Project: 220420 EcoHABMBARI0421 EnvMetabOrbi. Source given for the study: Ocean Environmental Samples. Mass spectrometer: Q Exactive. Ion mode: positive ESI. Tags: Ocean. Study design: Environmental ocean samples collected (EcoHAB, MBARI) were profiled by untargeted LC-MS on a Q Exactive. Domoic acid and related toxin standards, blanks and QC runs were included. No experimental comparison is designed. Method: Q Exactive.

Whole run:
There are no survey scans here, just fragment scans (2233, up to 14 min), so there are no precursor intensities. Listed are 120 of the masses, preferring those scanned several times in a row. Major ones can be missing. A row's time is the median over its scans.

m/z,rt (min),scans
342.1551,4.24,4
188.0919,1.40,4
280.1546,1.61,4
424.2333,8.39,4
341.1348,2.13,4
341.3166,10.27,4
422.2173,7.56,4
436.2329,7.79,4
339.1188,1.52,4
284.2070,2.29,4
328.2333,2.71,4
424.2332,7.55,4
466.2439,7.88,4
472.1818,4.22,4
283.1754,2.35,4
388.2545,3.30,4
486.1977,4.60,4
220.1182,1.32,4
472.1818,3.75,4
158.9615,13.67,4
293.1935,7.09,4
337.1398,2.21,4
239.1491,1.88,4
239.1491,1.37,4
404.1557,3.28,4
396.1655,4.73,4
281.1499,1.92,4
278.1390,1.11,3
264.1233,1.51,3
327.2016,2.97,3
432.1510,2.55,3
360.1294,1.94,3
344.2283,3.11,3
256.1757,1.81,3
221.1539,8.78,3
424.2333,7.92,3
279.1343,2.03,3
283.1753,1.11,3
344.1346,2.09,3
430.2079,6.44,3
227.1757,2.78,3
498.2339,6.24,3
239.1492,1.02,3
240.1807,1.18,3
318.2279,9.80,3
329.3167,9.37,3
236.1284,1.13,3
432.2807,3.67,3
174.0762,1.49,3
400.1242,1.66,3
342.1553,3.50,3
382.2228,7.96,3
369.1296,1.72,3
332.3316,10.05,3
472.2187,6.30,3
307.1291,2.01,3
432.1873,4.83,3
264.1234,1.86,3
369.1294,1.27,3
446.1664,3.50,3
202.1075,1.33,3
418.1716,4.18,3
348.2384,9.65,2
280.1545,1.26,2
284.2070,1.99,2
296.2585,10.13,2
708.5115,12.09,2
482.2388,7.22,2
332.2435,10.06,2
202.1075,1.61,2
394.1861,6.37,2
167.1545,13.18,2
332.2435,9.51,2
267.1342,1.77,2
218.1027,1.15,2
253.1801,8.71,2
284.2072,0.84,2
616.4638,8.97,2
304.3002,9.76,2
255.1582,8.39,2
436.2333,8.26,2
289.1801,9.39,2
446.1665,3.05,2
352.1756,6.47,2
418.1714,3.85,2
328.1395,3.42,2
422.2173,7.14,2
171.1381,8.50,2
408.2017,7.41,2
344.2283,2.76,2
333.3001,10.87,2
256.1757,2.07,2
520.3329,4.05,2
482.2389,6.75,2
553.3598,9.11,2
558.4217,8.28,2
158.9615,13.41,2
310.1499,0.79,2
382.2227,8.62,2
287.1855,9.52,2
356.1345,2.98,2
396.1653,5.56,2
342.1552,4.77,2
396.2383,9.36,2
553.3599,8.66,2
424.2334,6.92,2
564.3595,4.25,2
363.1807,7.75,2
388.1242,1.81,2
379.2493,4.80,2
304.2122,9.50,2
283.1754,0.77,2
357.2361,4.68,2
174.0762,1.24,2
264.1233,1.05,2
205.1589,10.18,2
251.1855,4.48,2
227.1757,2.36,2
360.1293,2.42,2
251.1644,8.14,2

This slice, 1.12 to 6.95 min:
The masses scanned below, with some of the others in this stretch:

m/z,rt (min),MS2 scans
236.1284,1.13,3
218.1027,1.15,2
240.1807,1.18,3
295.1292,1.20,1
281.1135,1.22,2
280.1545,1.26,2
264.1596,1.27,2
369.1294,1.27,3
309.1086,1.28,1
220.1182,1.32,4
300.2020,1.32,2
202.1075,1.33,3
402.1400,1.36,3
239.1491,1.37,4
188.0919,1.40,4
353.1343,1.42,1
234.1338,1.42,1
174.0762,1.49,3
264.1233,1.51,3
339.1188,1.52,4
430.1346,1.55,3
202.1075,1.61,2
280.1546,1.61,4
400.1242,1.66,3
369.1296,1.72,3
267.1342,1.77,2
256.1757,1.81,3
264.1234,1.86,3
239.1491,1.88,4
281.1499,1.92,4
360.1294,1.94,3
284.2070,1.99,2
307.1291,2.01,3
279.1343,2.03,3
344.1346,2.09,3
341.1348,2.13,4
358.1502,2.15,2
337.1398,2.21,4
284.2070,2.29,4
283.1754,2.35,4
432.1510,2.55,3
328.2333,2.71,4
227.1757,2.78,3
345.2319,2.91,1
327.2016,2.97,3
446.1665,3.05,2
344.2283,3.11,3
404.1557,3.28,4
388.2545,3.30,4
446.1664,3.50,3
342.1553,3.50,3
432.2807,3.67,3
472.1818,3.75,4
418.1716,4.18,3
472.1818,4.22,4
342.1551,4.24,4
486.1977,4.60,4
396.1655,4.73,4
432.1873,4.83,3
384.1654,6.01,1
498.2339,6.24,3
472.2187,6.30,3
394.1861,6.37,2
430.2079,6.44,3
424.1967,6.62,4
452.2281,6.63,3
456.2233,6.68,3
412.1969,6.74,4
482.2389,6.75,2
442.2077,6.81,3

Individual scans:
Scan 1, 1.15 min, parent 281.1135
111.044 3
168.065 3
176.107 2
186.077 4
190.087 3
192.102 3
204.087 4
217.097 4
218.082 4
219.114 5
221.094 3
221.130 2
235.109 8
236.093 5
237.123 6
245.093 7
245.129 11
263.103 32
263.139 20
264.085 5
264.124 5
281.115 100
Tentative composition C13H17N2O5+. This spectrum alone may not be enough to confirm it. (p = 0.64).
Peak formulas, by exact mass: m/z 281.115 precursor | m/z 263.103 C13H15N2O4+ (H2O lost) | m/z 245.093 C13H13N2O3+ (2 H2O lost) | m/z 237.123 C12H17N2O3+ (CO2 lost) | m/z 236.093 C12H14NO4+ (CH3NO lost) | m/z 219.114 C12H15N2O2+ (CH2O3 lost) | m/z 218.082 C12H12NO3+ (CH5NO2 lost) | m/z 217.097 C12H13N2O2+ (CH2O2 + H2O lost) | m/z 204.087 C8H14NO5+ (C5H3N lost) | m/z 192.102 C11H14NO2+ (C2H3NO3 lost) | m/z 190.087 C11H12NO2+ (C2H5NO3 lost) | m/z 186.077 C8H12NO4+ (C5H5NO lost) | m/z 176.107 C11H14NO+ | m/z 168.065 C8H10NO3+ | m/z 111.044 C6H7O2+

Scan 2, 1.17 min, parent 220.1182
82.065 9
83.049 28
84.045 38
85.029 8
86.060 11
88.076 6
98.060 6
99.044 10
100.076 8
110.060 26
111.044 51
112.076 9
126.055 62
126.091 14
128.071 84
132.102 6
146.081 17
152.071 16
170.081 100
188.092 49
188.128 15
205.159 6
Ion C9H18NO5+, likely [M+H]+ of C9H17NO5; structure open. (p = 0.99).
Peak formulas, by exact mass: m/z 188.092 C8H14NO4+ (CH4O lost) | m/z 170.081 C8H12NO3+ | m/z 152.071 C8H10NO2+ | m/z 146.081 C6H12NO3+ (C3H6O2 lost) | m/z 132.102 C6H14NO2+ (C3H4O3 lost) | m/z 128.071 C6H10NO2+ (C3H8O3 lost) | m/z 126.091 C7H12NO+ (C2H6O4 lost) | m/z 126.055 C6H8NO2+ | m/z 112.076 C6H10NO+ | m/z 111.044 C6H7O2+ | m/z 110.060 C6H8NO+ | m/z 100.076 C5H10NO+ | m/z 99.044 C5H7O2+ | m/z 98.060 C5H8NO+ | m/z 88.076 C4H10NO+ | m/z 86.060 C4H8NO+ | m/z 85.029 C4H5O2+ | m/z 84.045 C4H6NO+ | m/z 83.049 C5H7O+ | m/z 82.065 C5H8N+

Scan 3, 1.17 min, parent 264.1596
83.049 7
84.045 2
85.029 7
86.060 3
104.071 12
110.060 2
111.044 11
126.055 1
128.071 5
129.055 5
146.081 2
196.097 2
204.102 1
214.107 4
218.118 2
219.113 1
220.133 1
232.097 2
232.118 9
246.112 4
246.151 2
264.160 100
The ion is C15H22NO3+. (p = 1.00).
Peak formulas, by exact mass: m/z 264.160 precursor | m/z 218.118 C13H16NO2+ (C2H6O lost) | m/z 204.102 C12H14NO2+ (C3H8O lost) | m/z 196.097 C10H14NO3+ (C5H8 lost) | m/z 146.081 C6H12NO3+ | m/z 129.055 C6H9O3+ | m/z 128.071 C6H10NO2+ | m/z 126.055 C6H8NO2+ | m/z 111.044 C6H7O2+ | m/z 110.060 C6H8NO+ | m/z 104.071 C4H10NO2+ | m/z 86.060 C4H8NO+ | m/z 85.029 C4H5O2+ | m/z 84.045 C4H6NO+ | m/z 83.049 C5H7O+

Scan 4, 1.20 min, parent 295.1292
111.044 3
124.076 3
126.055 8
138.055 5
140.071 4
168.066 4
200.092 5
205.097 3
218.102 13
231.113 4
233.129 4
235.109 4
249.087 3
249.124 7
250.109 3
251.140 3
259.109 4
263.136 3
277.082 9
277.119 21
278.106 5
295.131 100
The ion is C14H19N2O5+. (p = 1.00).
Peak formulas, by exact mass: m/z 295.131 precursor | m/z 277.119 C14H17N2O4+ (H2O lost) | m/z 251.140 C13H19N2O3+ (CO2 lost) | m/z 249.124 C13H17N2O3+ (CH2O2 lost) | m/z 249.087 C12H13N2O4+ (C2H6O lost) | m/z 235.109 C12H15N2O3+ (C2H4O2 lost) | m/z 233.129 C13H17N2O2+ (CH2O3 lost) | m/z 231.113 C13H15N2O2+ (CH2O2 + H2O lost) | m/z 218.102 C9H16NO5+ (C5H3N lost) | m/z 205.097 C11H13N2O2+ (C3H6O3 lost) | m/z 200.092 C9H14NO4+ (C5H5NO lost) | m/z 168.066 C8H10NO3+ | m/z 140.071 C7H10NO2+ | m/z 138.055 C7H8NO2+ | m/z 126.055 C6H8NO2+ | m/z 124.076 C7H10NO+ | m/z 111.044 C6H7O2+

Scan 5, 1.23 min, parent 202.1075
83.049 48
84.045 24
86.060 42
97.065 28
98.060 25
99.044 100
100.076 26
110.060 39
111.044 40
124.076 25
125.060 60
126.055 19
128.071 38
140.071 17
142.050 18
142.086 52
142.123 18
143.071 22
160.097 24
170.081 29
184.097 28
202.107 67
Elutes with scan 2, and together they fit one molecule, C9H17NO5, as [M+H]+ there and [M+H-H2O]+ here. That would make the ion C9H16NO4+.
Peak formulas, by exact mass: m/z 202.107 precursor | m/z 184.097 C9H14NO3+ (H2O lost) | m/z 170.081 C8H12NO3+ (CH4O lost) | m/z 160.097 C7H14NO3+ (C2H2O lost) | m/z 143.071 C7H11O3+ (C2H5NO lost) | m/z 142.086 C7H12NO2+ (C2H4O2 lost) | m/z 142.050 C6H8NO3+ (C3H8O lost) | m/z 140.071 C7H10NO2+ (C2H6O2 lost) | m/z 128.071 C6H10NO2+ (C3H6O2 lost) | m/z 126.055 C6H8NO2+ (C3H8O2 lost) | m/z 125.060 C7H9O2+ (C2H7NO2 lost) | m/z 124.076 C7H10NO+ (C2H6O3 lost) | m/z 111.044 C6H7O2+ (C3H9NO2 lost) | m/z 110.060 C6H8NO+ (C3H8O3 lost) | m/z 100.076 C5H10NO+ | m/z 99.044 C5H7O2+ | m/z 98.060 C5H8NO+ | m/z 97.065 C6H9O+ | m/z 86.060 C4H8NO+ | m/z 84.045 C4H6NO+ | m/z 83.049 C5H7O+

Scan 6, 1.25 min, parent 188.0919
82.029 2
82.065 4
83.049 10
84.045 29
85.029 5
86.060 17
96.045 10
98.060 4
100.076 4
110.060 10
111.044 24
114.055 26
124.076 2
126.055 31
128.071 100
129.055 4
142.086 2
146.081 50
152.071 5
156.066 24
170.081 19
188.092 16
The ion is C8H14NO4+. (p = 1.00). Likely class: Organooxygen compounds. May be an in-source fragment.
Peak formulas, by exact mass: m/z 188.092 precursor | m/z 170.081 C8H12NO3+ (H2O lost) | m/z 156.066 C7H10NO3+ (CH4O lost) | m/z 152.071 C8H10NO2+ (2 H2O lost) | m/z 146.081 C6H12NO3+ (C2H2O lost) | m/z 128.071 C6H10NO2+ (C2H4O2 lost) | m/z 126.055 C6H8NO2+ (C2H6O2 lost) | m/z 114.055 C5H8NO2+ (C3H6O2 lost) | m/z 111.044 C6H7O2+ (C2H7NO2 lost) | m/z 110.060 C6H8NO+ (C2H6O3 lost) | m/z 98.060 C5H8NO+ (C3H6O3 lost) | m/z 96.045 C5H6NO+ (C3H8O3 lost) | m/z 86.060 C4H8NO+ | m/z 85.029 C4H5O2+ | m/z 84.045 C4H6NO+ | m/z 83.049 C5H7O+ | m/z 82.065 C5H8N+

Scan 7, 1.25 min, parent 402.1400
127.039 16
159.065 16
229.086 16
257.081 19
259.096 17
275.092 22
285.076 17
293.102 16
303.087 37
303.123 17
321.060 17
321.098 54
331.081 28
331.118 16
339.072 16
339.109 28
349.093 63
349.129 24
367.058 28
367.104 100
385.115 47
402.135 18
Ion C17H24NO10+, likely [M+NH4]+ of C17H20O10; structure open. (p = 0.95).
Peak formulas, by exact mass: m/z 367.104 C17H19O9+ (H2O + NH3 lost) | m/z 349.093 C17H17O8+ (2 H2O + NH3 lost) | m/z 339.109 C16H19O8+ (CH5NO2 lost) | m/z 339.072 C15H15O9+ | m/z 331.081 C17H15O7+ | m/z 321.098 C16H17O7+ | m/z 321.060 C15H13O8+ | m/z 303.087 C16H15O6+ | m/z 293.102 C15H17O6+ | m/z 285.076 C16H13O5+ | m/z 275.092 C15H15O5+ | m/z 259.096 C15H15O4+ | m/z 257.081 C15H13O4+ | m/z 229.086 C14H13O3+ | m/z 159.065 C7H11O4+ | m/z 127.039 C6H7O3+

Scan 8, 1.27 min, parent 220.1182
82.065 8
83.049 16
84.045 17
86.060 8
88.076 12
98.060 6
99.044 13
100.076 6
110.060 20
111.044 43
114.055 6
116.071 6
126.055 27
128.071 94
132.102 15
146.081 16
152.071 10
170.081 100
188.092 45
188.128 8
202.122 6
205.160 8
Ion C9H18NO5+, likely [M+H]+ of C9H17NO5; structure open. (p = 0.98).
Peak formulas, by exact mass: m/z 188.092 C8H14NO4+ (CH4O lost) | m/z 170.081 C8H12NO3+ | m/z 152.071 C8H10NO2+ | m/z 146.081 C6H12NO3+ (C3H6O2 lost) | m/z 132.102 C6H14NO2+ (C3H4O3 lost) | m/z 128.071 C6H10NO2+ (C3H8O3 lost) | m/z 126.055 C6H8NO2+ | m/z 116.071 C5H10NO2+ | m/z 114.055 C5H8NO2+ | m/z 111.044 C6H7O2+ | m/z 110.060 C6H8NO+ | m/z 100.076 C5H10NO+ | m/z 99.044 C5H7O2+ | m/z 98.060 C5H8NO+ | m/z 88.076 C4H10NO+ | m/z 86.060 C4H8NO+ | m/z 84.045 C4H6NO+ | m/z 83.049 C5H7O+ | m/z 82.065 C5H8N+

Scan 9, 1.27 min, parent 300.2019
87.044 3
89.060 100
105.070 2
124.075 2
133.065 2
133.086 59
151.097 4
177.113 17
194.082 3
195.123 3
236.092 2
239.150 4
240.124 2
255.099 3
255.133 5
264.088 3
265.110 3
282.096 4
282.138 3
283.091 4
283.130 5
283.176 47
[M+NH4]+ of C12H26O7: Hexaethylene glycol, OCCOCCOCCOCCOCCOCCO. (p = 0.93).
Candidates for C12H26O7 [M+NH4]+, with the chance of each: 0.93 Hexaethylene glycol, OCCOCCOCCOCCOCCOCCO | 0.07 not listed
Peak formulas, by exact mass: m/z 283.176 C12H27O7+ (NH3 lost) | m/z 133.086 C6H13O3+ | m/z 89.060 C4H9O2+

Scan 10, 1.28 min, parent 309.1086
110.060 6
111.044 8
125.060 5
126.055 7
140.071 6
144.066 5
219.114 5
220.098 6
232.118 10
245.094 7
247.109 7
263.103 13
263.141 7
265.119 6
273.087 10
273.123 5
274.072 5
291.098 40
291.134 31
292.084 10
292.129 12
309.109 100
Ion C14H17N2O6+, likely [M+H]+ of C14H16N2O6; structure open. (p = 0.80).
Peak formulas, by exact mass: m/z 309.109 precursor | m/z 291.098 C14H15N2O5+ (H2O lost) | m/z 274.072 C14H12NO5+ (H2O + NH3 lost) | m/z 273.087 C14H13N2O4+ (2 H2O lost) | m/z 265.119 C13H17N2O4+ (CO2 lost) | m/z 263.103 C13H15N2O4+ (CH2O2 lost) | m/z 247.109 C13H15N2O3+ (CH2O3 lost) | m/z 220.098 C12H14NO3+ (C2H3NO3 lost) | m/z 219.114 C12H15N2O2+ (C2H2O4 lost) | m/z 144.066 C6H10NO3+ | m/z 140.071 C7H10NO2+ | m/z 126.055 C6H8NO2+ | m/z 125.060 C7H9O2+ | m/z 111.044 C6H7O2+ | m/z 110.060 C6H8NO+

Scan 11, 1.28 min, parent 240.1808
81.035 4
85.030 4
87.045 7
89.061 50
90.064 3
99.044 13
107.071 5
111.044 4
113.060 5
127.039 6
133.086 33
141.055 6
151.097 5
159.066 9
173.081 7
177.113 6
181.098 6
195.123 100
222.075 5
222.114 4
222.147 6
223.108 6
Ion C10H26NO5+, likely [M+NH4]+ of C10H22O5; structure open. (p = 0.90).
Candidates for C10H22O5 [M+NH4]+, with the chance of each: 0.43 3,6,9,12-Tetraoxatetradecan-1-ol, CCOCCOCCOCCOCCO | 0.57 not listed
Peak formulas, by exact mass: m/z 195.123 C8H19O5+ (C2H7N lost) | m/z 177.113 C8H17O4+ | m/z 151.097 C6H15O4+ (C4H11NO lost) | m/z 113.060 C6H9O2+ | m/z 111.044 C6H7O2+ | m/z 107.071 C4H11O3+ | m/z 99.044 C5H7O2+

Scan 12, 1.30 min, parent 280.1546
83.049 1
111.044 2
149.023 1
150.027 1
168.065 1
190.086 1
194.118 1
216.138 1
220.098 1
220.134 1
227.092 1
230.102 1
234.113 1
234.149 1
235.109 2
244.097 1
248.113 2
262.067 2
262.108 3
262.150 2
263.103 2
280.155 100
Tentative composition C15H22NO4+. (p = 0.77).
Peak formulas, by exact mass: m/z 280.155 precursor | m/z 234.149 C14H20NO2+ (CH2O2 lost) | m/z 234.113 C13H16NO3+ (C2H6O lost) | m/z 220.134 C13H18NO2+ (C2H4O2 lost) | m/z 220.098 C12H14NO3+ (C3H8O lost) | m/z 216.138 C14H18NO+ (CH2O2 + H2O lost) | m/z 194.118 C11H16NO2+ (C4H6O2 lost) | m/z 190.086 C11H12NO2+ (C4H10O2 lost) | m/z 168.065 C8H10NO3+ | m/z 149.023 C8H5O3+ | m/z 111.044 C6H7O2+ | m/z 83.049 C5H7O+

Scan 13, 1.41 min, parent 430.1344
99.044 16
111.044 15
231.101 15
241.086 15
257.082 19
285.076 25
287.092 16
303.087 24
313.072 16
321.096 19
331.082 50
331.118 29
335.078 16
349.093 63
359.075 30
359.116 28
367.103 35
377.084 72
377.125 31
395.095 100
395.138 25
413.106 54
Ion C18H24NO11+, likely [M+NH4]+ of C18H20O11; structure open.

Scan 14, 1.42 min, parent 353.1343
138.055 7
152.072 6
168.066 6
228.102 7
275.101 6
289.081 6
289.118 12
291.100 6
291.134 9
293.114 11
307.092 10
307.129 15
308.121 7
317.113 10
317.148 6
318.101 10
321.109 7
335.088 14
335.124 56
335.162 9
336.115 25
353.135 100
Tentative composition C16H21N2O7+. A better scan would help confirm this. (p = 0.83).
Peak formulas, by exact mass: m/z 353.135 precursor | m/z 335.124 C16H19N2O6+ (H2O lost) | m/z 321.109 C15H17N2O6+ (CH4O lost) | m/z 317.113 C16H17N2O5+ (2 H2O lost) | m/z 307.129 C15H19N2O5+ (CH2O2 lost) | m/z 307.092 C14H15N2O6+ (C2H6O lost) | m/z 293.114 C14H17N2O5+ (C2H4O2 lost) | m/z 291.134 C15H19N2O4+ (CH2O3 lost) | m/z 275.101 C11H17NO7+• | m/z 228.102 C14H14NO2+ | m/z 168.066 C8H10NO3+ | m/z 152.072 C8H10NO2+ | m/z 138.055 C7H8NO2+

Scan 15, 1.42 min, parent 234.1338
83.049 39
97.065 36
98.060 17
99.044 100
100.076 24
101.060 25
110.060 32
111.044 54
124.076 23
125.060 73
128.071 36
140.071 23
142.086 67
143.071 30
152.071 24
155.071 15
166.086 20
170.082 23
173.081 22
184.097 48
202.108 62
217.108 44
Tentatively N-(4-hydroxy-2,5-dimethoxy-6-methyloxan-3-yl)acetamide, COC1OC(C)C(OC)C(O)C1NC(C)=O or a related isomer (C10H19NO5, [M+H]+). (p = 0.51). Likely class: Organooxygen compounds.
Peak formulas, by exact mass: m/z 217.108 C10H17O5+ (NH3 lost) | m/z 202.108 C9H16NO4+ (CH4O lost) | m/z 184.097 C9H14NO3+ | m/z 173.081 C8H13O4+ (C2H7NO lost) | m/z 170.082 C8H12NO3+ | m/z 166.086 C9H12NO2+ | m/z 155.071 C8H11O3+ | m/z 152.071 C8H10NO2+ | m/z 143.071 C7H11O3+ (C3H9NO2 lost) | m/z 142.086 C7H12NO2+ (C3H8O3 lost) | m/z 140.071 C7H10NO2+ | m/z 128.071 C6H10NO2+ | m/z 125.060 C7H9O2+ | m/z 124.076 C7H10NO+ | m/z 111.044 C6H7O2+ | m/z 110.060 C6H8NO+ | m/z 101.060 C5H9O2+ | m/z 100.076 C5H10NO+ | m/z 99.044 C5H7O2+ | m/z 98.060 C5H8NO+ | m/z 97.065 C6H9O+ | m/z 83.049 C5H7O+

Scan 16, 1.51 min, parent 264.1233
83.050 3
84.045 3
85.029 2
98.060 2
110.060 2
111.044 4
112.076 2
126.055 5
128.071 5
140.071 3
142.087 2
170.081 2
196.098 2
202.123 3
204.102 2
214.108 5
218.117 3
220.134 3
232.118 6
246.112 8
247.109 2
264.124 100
Tentative composition C14H18NO4+. (p = 0.88).
Peak formulas, by exact mass: m/z 264.124 precursor | m/z 220.134 C13H18NO2+ (CO2 lost) | m/z 218.117 C13H16NO2+ (CH2O2 lost) | m/z 214.108 C10H16NO4+ (C4H2 lost) | m/z 204.102 C12H14NO2+ (C2H4O2 lost) | m/z 202.123 C13H16NO+ (CH2O3 lost) | m/z 196.098 C10H14NO3+ (C4H4O lost) | m/z 170.081 C8H12NO3+ (C6H6O lost) | m/z 142.087 C7H12NO2+ | m/z 140.071 C7H10NO2+ | m/z 128.071 C6H10NO2+ | m/z 126.055 C6H8NO2+ | m/z 112.076 C6H10NO+ | m/z 111.044 C6H7O2+ | m/z 110.060 C6H8NO+ | m/z 98.060 C5H8NO+ | m/z 85.029 C4H5O2+ | m/z 84.045 C4H6NO+ | m/z 83.050 C5H7O+

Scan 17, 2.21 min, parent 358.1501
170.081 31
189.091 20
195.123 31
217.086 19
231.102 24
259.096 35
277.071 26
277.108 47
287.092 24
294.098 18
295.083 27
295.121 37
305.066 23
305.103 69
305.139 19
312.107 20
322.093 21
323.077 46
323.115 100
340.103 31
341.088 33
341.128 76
The ion is C16H24NO8+. (p = 1.00).
Peak formulas, by exact mass: m/z 305.103 C16H17O6+ (2 H2O + NH3 lost) | m/z 294.098 C14H16NO6+ | m/z 287.092 C16H15O5+ | m/z 277.108 C15H17O5+ | m/z 277.071 C14H13O6+ | m/z 259.096 C15H15O4+ | m/z 231.102 C14H15O3+ | m/z 217.086 C13H13O3+ | m/z 195.123 C8H19O5+ | m/z 189.091 C12H13O2+ | m/z 170.081 C8H12NO3+

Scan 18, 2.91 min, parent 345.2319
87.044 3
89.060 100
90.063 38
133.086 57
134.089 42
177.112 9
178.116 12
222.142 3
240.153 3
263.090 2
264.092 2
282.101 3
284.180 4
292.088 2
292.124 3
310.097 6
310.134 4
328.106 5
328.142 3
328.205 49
[M+NH4]+ of C14H30O8, probably heptaethylene glycol, OCCOCCOCCOCCOCCOCCOCCO. The selected precursor is its M+1 isotope peak. (p = 0.87)

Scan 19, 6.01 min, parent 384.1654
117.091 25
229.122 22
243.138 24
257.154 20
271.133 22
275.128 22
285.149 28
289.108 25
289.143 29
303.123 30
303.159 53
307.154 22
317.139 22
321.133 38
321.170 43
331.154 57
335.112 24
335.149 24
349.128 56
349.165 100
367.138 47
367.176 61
Ion C18H26NO8+, likely [M+NH4]+ of C18H22O8; structure open. (p = 0.98).
Peak formulas, by exact mass: m/z 349.128 C18H21O7+ (H2O + NH3 lost) | m/z 335.112 C17H19O7+ | m/z 321.133 C17H21O6+ (CH5NO2 lost) | m/z 307.154 C17H23O5+ (CH3NO3 lost) | m/z 303.123 C17H19O5+ | m/z 289.143 C17H21O4+ (CH5NO4 lost) | m/z 289.108 C16H17O5+ | m/z 275.128 C16H19O4+ | m/z 271.133 C17H19O3+ | m/z 257.154 C17H21O2+ | m/z 243.138 C16H19O2+ | m/z 229.122 C15H17O2+ | m/z 117.091 C6H13O2+

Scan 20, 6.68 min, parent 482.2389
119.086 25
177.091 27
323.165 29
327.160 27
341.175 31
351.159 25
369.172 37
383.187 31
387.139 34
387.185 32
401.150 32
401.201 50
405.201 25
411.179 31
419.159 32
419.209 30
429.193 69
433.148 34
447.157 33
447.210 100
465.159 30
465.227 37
The ion is C24H36NO9+.

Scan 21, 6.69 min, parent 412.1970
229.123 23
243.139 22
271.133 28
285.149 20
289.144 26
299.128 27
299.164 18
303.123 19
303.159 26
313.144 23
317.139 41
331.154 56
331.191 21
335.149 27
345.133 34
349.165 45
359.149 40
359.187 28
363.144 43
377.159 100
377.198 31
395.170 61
Ion C20H30NO8+, likely [M+NH4]+ of C20H26O8; structure open. A better scan would help confirm this. (p = 0.93).
Peak formulas, by exact mass: m/z 395.170 C20H27O8+ (NH3 lost) | m/z 377.159 C20H25O7+ (H2O + NH3 lost) | m/z 363.144 C19H23O7+ | m/z 359.149 C20H23O6+ (2 H2O + NH3 lost) | m/z 349.165 C19H25O6+ (CH5NO2 lost) | m/z 345.133 C19H21O6+ | m/z 335.149 C18H23O6+ (C2H7NO2 lost) | m/z 331.154 C19H23O5+ | m/z 317.139 C18H21O5+ | m/z 313.144 C19H21O4+ | m/z 303.159 C18H23O4+ | m/z 303.123 C17H19O5+ | m/z 299.164 C19H23O3+ | m/z 299.128 C18H19O4+ | m/z 289.144 C17H21O4+ | m/z 285.149 C18H21O3+ | m/z 271.133 C17H19O3+ | m/z 243.139 C16H19O2+ | m/z 229.123 C15H17O2+

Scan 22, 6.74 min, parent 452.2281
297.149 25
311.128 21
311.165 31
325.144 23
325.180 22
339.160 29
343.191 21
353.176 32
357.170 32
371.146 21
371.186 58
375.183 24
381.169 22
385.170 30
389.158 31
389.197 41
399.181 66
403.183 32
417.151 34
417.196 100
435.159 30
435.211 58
Ion C23H34NO8+, likely [M+NH4]+ of C23H30O8; structure open. (p = 0.94).
Peak formulas, by exact mass: m/z 399.181 C23H27O6+ (2 H2O + NH3 lost) | m/z 389.197 C22H29O6+ (CH5NO2 lost) | m/z 381.169 C23H25O5+ | m/z 371.186 C22H27O5+ | m/z 357.170 C21H25O5+ | m/z 353.176 C22H25O4+ | m/z 343.191 C21H27O4+ | m/z 339.160 C21H23O4+ | m/z 325.180 C21H25O3+ | m/z 325.144 C20H21O4+ | m/z 311.165 C20H23O3+

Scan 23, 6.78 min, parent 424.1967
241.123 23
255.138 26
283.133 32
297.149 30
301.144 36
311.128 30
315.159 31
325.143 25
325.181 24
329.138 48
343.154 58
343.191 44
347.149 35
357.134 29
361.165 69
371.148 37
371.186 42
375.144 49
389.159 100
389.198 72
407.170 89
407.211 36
Ion C21H30NO8+, likely [M+NH4]+ of C21H26O8; structure open. (p = 0.95).
Peak formulas, by exact mass: m/z 407.170 C21H27O8+ (NH3 lost) | m/z 375.144 C20H23O7+ | m/z 371.148 C21H23O6+ (2 H2O + NH3 lost) | m/z 361.165 C20H25O6+ (CH5NO2 lost) | m/z 357.134 C20H21O6+ | m/z 347.149 C19H23O6+ (C2H7NO2 lost) | m/z 343.154 C20H23O5+ | m/z 329.138 C19H21O5+ | m/z 325.143 C20H21O4+ | m/z 315.159 C19H23O4+ | m/z 311.128 C19H19O4+ | m/z 301.144 C18H21O4+ | m/z 297.149 C19H21O3+ | m/z 283.133 C18H19O3+ | m/z 255.138 C17H19O2+ | m/z 241.123 C16H17O2+

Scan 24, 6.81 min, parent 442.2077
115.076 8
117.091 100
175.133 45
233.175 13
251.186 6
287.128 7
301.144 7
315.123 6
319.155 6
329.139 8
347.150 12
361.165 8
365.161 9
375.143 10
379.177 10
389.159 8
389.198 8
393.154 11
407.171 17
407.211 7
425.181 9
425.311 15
Ion C21H32NO9+, likely [M+NH4]+ of C21H28O9; structure open. (p = 0.89).
Peak formulas, by exact mass: m/z 425.181 C21H29O9+ (NH3 lost) | m/z 407.171 C21H27O8+ (H2O + NH3 lost) | m/z 393.154 C20H25O8+ | m/z 389.159 C21H25O7+ (2 H2O + NH3 lost) | m/z 379.177 C20H27O7+ (CH5NO2 lost) | m/z 365.161 C19H25O7+ (C2H7NO2 lost) | m/z 361.165 C20H25O6+ | m/z 347.150 C19H23O6+ | m/z 329.139 C19H21O5+ | m/z 319.155 C18H23O5+ | m/z 315.123 C18H19O5+ | m/z 301.144 C18H21O4+ | m/z 251.186 C12H27O5+ | m/z 233.175 C12H25O4+ | m/z 175.133 C9H19O3+ | m/z 117.091 C6H13O2+ | m/z 115.076 C6H11O2+

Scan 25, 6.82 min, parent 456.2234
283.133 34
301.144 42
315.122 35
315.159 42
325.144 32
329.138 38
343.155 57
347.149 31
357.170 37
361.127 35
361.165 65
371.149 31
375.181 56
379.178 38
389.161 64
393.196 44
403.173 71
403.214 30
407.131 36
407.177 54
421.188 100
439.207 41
Ion C22H34NO9+, likely [M+NH4]+ of C22H30O9; structure open.

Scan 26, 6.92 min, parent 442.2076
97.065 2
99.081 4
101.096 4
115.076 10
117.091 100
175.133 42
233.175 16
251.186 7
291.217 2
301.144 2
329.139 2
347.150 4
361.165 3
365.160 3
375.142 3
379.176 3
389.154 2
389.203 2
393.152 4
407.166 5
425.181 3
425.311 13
Tentative composition C21H32NO9+. (p = 0.77).
Peak formulas, by exact mass: m/z 251.186 C12H27O5+ | m/z 233.175 C12H25O4+ | m/z 175.133 C9H19O3+ | m/z 117.091 C6H13O2+ | m/z 115.076 C6H11O2+ | m/z 99.081 C6H11O+

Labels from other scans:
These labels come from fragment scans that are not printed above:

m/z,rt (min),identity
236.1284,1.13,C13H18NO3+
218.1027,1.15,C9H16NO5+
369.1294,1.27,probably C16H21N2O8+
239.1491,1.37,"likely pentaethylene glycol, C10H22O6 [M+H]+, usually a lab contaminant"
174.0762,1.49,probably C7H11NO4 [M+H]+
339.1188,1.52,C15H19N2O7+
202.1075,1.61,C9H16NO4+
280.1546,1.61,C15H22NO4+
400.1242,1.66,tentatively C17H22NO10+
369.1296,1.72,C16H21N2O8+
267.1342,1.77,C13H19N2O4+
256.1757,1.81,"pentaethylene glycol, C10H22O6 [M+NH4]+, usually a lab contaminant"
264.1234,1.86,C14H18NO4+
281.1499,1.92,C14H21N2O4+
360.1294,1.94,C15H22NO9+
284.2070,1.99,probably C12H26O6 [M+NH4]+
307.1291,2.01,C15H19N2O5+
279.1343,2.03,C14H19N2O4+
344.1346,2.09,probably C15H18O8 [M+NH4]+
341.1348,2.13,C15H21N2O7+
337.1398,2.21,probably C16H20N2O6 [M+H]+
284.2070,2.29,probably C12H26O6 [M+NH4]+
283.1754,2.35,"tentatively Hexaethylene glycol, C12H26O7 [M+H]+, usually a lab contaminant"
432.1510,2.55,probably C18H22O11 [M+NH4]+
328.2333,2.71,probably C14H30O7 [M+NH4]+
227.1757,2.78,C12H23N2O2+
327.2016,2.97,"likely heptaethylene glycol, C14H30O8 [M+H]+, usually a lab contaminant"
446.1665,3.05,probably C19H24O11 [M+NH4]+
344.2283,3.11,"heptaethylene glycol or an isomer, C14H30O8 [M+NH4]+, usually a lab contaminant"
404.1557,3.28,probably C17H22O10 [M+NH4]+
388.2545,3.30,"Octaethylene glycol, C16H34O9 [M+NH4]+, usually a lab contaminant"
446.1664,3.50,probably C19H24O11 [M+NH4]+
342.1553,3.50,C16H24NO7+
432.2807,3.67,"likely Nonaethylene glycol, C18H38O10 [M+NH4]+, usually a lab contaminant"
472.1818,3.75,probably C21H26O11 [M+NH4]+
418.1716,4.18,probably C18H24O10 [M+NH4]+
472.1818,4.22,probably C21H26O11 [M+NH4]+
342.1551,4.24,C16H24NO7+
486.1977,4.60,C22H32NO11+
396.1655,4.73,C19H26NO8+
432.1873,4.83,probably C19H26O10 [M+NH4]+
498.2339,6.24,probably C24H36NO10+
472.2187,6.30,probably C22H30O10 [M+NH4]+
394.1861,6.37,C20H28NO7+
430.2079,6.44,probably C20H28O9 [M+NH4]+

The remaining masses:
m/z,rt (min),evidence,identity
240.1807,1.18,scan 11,probably C10H22O5 [M+NH4]+
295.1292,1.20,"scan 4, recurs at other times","C14H19N2O5+ (perhaps background, or a peak's tail)"
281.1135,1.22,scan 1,tentatively C13H17N2O5+
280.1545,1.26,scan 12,tentatively C15H22NO4+
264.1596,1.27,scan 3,C15H22NO3+
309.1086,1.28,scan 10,probably C14H16N2O6 [M+H]+
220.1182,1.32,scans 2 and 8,probably C9H17NO5 [M+H]+
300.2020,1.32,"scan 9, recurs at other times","Hexaethylene glycol, C12H26O7 [M+NH4]+, usually a lab contaminant (perhaps background, or a peak's tail)"
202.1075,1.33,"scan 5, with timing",probably [M+H-H2O]+ of the molecule that gives 220.1182 (C9H17NO5)
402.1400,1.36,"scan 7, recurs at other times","probably C17H20O10 [M+NH4]+ (perhaps background, or a peak's tail)"
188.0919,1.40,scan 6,C8H14NO4+
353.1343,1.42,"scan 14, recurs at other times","tentatively C16H21N2O7+ (perhaps background, or a peak's tail)"
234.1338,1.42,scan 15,"tentatively N-(4-hydroxy-2,5-dimethoxy-6-methyloxan-3-yl)acetamide or an isomer, C10H19NO5 [M+H]+"
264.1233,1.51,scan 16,tentatively C14H18NO4+
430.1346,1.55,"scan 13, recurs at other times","probably C18H20O11 [M+NH4]+ (perhaps background, or a peak's tail)"
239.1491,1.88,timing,"probably [M+H]+ of the molecule that gives 256.1757 (pentaethylene glycol), usually a lab contaminant"
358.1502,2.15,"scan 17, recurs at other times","C16H24NO8+ (perhaps background, or a peak's tail)"
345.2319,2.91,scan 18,perhaps an isotope peak of C14H34NO8+
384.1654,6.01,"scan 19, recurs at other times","probably C18H22O8 [M+NH4]+ (perhaps background, or a peak's tail)"
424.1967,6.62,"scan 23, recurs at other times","probably C21H26O8 [M+NH4]+ (perhaps background, or a peak's tail)"
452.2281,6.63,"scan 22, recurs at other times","probably C23H30O8 [M+NH4]+ (perhaps background, or a peak's tail)"
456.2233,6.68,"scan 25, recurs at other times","probably C22H30O9 [M+NH4]+ (perhaps background, or a peak's tail)"
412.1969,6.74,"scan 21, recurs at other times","probably C20H26O8 [M+NH4]+ (perhaps background, or a peak's tail)"
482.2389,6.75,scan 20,probably C24H36NO9+
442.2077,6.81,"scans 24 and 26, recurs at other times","probably C21H28O9 [M+NH4]+ (perhaps background, or a peak's tail)"

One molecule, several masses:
- At 1.32 min, 2 masses probably come from one molecule, C9H17NO5: 220.1182 [M+H]+ and 202.1075 [M+H-H2O]+.
- At 1.81 min, 2 masses probably come from one molecule, pentaethylene glycol (C10H22O6), usually a lab contaminant: 256.1757 [M+NH4]+ and 239.1491 [M+H]+.